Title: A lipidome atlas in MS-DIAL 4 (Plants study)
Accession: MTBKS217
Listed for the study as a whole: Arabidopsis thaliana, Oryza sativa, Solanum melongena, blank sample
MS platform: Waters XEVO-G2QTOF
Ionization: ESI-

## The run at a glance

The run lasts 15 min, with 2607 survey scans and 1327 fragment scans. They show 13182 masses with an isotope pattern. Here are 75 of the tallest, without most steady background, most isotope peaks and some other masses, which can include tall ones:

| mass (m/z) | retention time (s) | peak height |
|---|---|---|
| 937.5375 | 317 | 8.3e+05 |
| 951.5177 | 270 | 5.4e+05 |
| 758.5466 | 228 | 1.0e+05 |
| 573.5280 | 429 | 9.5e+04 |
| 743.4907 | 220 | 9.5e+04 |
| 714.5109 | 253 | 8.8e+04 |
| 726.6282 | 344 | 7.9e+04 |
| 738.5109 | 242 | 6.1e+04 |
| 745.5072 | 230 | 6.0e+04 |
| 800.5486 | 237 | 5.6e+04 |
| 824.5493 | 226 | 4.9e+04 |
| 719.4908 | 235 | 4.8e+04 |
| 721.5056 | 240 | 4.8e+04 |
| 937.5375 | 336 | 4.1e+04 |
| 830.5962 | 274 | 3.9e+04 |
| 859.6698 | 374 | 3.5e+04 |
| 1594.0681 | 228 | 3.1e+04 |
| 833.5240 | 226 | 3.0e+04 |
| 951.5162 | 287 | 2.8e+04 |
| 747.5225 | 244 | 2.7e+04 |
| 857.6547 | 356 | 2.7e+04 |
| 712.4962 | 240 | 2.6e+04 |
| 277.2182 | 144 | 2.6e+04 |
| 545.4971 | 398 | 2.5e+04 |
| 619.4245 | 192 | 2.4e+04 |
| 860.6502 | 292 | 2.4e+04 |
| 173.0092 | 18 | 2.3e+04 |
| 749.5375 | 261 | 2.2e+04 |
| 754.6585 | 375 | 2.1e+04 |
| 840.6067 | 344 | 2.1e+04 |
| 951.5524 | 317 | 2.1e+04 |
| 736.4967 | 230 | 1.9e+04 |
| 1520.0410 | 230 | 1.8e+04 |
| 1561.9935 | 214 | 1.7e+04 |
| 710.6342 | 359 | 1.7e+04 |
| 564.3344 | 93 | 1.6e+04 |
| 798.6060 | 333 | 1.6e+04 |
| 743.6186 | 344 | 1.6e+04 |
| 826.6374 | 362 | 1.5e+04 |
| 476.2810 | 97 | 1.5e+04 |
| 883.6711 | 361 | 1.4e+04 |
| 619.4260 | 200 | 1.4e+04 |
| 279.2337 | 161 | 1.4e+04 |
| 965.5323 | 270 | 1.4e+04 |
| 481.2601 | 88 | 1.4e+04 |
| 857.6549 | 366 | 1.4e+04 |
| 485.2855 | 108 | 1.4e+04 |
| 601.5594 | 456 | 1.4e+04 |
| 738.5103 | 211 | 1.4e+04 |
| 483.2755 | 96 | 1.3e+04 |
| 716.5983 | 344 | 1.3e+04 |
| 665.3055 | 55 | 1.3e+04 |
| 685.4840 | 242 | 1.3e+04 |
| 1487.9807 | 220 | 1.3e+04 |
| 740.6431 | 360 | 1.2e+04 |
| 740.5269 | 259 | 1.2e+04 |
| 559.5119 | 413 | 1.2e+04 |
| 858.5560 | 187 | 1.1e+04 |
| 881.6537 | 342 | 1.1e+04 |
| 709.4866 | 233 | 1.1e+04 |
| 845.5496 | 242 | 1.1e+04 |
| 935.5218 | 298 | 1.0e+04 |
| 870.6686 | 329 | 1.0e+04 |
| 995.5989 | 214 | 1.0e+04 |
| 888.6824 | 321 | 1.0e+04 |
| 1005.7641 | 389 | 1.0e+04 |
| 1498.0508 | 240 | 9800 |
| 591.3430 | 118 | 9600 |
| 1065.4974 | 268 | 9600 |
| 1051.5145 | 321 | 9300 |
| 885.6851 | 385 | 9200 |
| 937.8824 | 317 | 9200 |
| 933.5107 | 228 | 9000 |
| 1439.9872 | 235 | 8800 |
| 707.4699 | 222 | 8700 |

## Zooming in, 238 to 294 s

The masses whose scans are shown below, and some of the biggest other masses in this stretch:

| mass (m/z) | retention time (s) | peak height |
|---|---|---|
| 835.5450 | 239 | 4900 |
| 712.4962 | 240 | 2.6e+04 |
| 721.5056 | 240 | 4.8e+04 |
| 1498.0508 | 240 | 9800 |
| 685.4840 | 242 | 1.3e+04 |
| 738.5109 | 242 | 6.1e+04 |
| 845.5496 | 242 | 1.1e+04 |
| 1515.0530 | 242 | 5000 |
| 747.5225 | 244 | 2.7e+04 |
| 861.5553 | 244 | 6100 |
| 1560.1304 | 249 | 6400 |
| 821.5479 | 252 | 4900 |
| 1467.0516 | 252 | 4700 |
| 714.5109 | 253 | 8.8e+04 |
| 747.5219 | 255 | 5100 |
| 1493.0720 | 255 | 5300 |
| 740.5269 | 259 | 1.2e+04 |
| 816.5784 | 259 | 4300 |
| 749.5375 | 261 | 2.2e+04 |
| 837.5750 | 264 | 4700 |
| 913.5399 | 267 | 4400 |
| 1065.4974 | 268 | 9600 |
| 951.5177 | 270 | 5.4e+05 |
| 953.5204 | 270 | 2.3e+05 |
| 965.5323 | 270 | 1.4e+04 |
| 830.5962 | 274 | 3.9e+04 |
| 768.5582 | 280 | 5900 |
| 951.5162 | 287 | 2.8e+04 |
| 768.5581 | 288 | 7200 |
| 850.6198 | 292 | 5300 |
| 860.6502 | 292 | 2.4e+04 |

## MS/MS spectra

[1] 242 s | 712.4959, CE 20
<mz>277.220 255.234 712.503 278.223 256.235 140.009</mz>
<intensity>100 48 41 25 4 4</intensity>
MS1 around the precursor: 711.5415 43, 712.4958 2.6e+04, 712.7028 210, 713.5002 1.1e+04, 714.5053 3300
Ion formula probably C39H71NO8P-. The call may need more than this one scan.

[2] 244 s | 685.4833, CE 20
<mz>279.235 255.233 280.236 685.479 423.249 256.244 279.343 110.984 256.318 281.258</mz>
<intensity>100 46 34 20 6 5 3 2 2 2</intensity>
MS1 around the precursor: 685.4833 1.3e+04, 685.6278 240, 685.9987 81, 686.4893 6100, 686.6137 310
Ion formula probably C38H70O8P-. This ion alone may not settle the call.

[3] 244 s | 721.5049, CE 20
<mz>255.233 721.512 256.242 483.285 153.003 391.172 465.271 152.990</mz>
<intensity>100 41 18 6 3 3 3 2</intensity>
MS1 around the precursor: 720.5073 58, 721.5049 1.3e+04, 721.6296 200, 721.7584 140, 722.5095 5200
Ion formula probably C38H74O10P-.
Peak formulas, by exact mass:
255.233 C16H31O2-

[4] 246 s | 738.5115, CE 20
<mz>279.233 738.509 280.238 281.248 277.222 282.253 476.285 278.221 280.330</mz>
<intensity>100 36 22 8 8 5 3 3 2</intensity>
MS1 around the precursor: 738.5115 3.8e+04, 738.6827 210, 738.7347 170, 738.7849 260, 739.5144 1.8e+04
Tentatively the lipid PE 36:4 (C41H74NO8P, [M-H]-). This scan alone may not settle the call. Estimated probability 0.61.
Peak formulas, by exact mass:
279.233 C18H31O2-
281.248 C18H33O2-
738.509 C41H73NO8P- precursor

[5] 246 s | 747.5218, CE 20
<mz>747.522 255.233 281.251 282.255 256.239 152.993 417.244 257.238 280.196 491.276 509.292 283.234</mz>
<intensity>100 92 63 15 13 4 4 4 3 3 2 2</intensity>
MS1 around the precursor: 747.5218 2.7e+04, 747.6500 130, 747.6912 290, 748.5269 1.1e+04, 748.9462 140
The ion is C40H76O10P-. Estimated probability 0.98. Class: Glycerophospholipids. This scan alone may not settle the call.
Peak formulas, by exact mass:
255.233 C16H31O2-
747.522 C40H76O10P- precursor

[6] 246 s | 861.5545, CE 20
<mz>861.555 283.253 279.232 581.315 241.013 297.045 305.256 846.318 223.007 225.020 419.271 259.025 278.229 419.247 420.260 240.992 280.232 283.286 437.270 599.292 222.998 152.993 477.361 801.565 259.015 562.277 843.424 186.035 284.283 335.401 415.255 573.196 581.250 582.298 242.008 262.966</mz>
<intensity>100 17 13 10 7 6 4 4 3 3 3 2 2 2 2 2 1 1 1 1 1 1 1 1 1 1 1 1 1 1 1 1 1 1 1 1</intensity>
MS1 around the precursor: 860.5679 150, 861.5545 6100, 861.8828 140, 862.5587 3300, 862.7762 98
The ion is C45H82O13P-.

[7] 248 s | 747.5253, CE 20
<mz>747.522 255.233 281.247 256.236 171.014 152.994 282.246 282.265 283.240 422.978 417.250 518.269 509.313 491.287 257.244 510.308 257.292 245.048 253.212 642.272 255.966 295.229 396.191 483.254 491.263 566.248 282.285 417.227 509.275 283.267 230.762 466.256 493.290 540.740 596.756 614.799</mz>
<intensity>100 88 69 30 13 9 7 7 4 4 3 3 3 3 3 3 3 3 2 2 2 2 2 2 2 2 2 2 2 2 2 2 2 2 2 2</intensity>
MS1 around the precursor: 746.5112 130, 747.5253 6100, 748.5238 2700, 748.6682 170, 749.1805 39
The ion is C40H76O10P-. This scan alone may not settle the call.

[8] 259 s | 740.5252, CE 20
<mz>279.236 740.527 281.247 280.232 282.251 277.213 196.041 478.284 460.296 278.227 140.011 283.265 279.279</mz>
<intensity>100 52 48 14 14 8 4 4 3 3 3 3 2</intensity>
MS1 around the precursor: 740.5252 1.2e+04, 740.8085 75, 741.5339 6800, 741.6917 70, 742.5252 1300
The ion is C41H75NO8P-.

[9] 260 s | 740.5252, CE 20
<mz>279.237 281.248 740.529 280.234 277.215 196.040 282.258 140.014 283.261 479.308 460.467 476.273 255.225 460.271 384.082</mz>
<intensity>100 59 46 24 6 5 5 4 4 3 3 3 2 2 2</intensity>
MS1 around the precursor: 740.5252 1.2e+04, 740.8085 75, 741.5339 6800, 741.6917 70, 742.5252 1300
The ion is C41H75NO8P-.

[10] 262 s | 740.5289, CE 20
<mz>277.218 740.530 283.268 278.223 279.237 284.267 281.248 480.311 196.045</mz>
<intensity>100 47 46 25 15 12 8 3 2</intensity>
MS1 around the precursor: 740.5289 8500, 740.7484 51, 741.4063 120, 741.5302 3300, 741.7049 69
Likely formula C41H76NO8P ([M-H]-, ion C41H75NO8P-). Estimated probability 0.93. Class: Glycerophospholipids. This scan alone may not settle the call.
Peak formulas, by exact mass:
277.218 C18H29O2-
281.248 C18H33O2-
740.530 C41H75NO8P- precursor

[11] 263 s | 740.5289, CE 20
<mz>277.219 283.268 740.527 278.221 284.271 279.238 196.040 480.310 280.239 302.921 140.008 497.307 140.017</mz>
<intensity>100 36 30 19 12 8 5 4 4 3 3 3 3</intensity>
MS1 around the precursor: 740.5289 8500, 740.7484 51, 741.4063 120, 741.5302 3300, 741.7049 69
Likely formula C41H76NO8P ([M-H]-, ion C41H75NO8P-). Estimated probability 0.93. Class: Glycerophospholipids. This scan alone may not settle the call.
Peak formulas, by exact mass:
277.219 C18H29O2-
480.310 C23H47NO7P-
740.527 C41H75NO8P- precursor

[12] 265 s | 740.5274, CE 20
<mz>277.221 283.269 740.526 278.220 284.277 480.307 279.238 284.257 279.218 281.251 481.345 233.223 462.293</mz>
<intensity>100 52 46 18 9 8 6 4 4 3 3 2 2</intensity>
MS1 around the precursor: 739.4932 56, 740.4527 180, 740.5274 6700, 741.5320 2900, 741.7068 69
The ion is C41H75NO8P-. This scan alone may not settle the call. Much of the strong signal is not assigned to this ion.

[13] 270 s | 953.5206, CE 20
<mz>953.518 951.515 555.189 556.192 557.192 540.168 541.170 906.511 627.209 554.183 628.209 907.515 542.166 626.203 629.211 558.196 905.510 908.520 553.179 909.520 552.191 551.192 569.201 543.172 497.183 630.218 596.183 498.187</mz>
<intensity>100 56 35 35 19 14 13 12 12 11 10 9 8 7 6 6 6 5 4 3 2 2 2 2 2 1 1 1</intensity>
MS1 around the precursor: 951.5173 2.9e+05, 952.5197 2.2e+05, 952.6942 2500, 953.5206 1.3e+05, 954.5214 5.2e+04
Mass differences fit CH2O2 to 907.515, CH4S to 905.510. Formula: undetermined. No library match.

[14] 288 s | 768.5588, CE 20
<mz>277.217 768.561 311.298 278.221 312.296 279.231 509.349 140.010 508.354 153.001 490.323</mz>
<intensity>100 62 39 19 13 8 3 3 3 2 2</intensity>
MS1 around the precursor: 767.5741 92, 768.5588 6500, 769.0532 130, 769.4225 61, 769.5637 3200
C43H80NO8P, seen as [M-H]-: PE 18:3_20:0.
Peak formulas, by exact mass:
277.217 C18H29O2-
768.561 C43H79NO8P- precursor

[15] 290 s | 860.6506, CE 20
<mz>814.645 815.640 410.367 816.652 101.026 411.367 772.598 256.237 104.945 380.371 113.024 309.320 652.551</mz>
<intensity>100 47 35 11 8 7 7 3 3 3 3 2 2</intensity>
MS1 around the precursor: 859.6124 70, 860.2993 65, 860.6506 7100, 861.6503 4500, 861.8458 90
The ion is C47H90NO12-. Estimated probability 0.98. Class: Sphingolipids. This scan alone may not settle the call.
Peak formulas, by exact mass:
772.598 C43H82NO10- (loss of C4H8O2)
814.645 C46H88NO10- (loss of CH2O2)

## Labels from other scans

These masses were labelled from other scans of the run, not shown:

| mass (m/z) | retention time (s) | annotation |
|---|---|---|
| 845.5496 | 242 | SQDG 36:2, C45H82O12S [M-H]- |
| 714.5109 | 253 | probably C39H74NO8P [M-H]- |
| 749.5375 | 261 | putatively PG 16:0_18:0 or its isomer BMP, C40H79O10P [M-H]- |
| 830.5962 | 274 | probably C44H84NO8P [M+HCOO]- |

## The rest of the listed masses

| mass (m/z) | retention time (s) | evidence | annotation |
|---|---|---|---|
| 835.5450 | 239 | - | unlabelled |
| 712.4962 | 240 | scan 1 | tentatively C39H71NO8P- |
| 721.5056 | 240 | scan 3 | tentatively C38H74O10P- |
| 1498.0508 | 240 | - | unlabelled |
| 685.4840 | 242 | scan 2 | tentatively C38H70O8P- |
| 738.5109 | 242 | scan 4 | tentatively PE 36:4, C41H74NO8P [M-H]- |
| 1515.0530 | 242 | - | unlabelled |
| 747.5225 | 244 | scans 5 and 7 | probably C40H76O10P- |
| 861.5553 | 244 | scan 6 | probably C45H82O13P- |
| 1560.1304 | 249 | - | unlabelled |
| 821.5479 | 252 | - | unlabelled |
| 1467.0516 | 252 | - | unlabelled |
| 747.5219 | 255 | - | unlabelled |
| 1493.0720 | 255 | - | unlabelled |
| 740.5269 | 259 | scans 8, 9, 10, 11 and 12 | probably C41H76NO8P [M-H]- |
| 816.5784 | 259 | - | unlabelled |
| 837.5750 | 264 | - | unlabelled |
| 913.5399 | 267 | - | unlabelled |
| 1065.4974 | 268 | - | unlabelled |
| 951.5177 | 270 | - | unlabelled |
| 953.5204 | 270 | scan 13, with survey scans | probably an isotope peak of 951.5177 |
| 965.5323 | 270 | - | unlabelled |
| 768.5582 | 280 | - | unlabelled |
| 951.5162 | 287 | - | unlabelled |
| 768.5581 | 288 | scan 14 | putatively PE 18:3_20:0, C43H80NO8P [M-H]- |
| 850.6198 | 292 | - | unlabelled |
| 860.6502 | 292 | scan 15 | probably C47H90NO12- |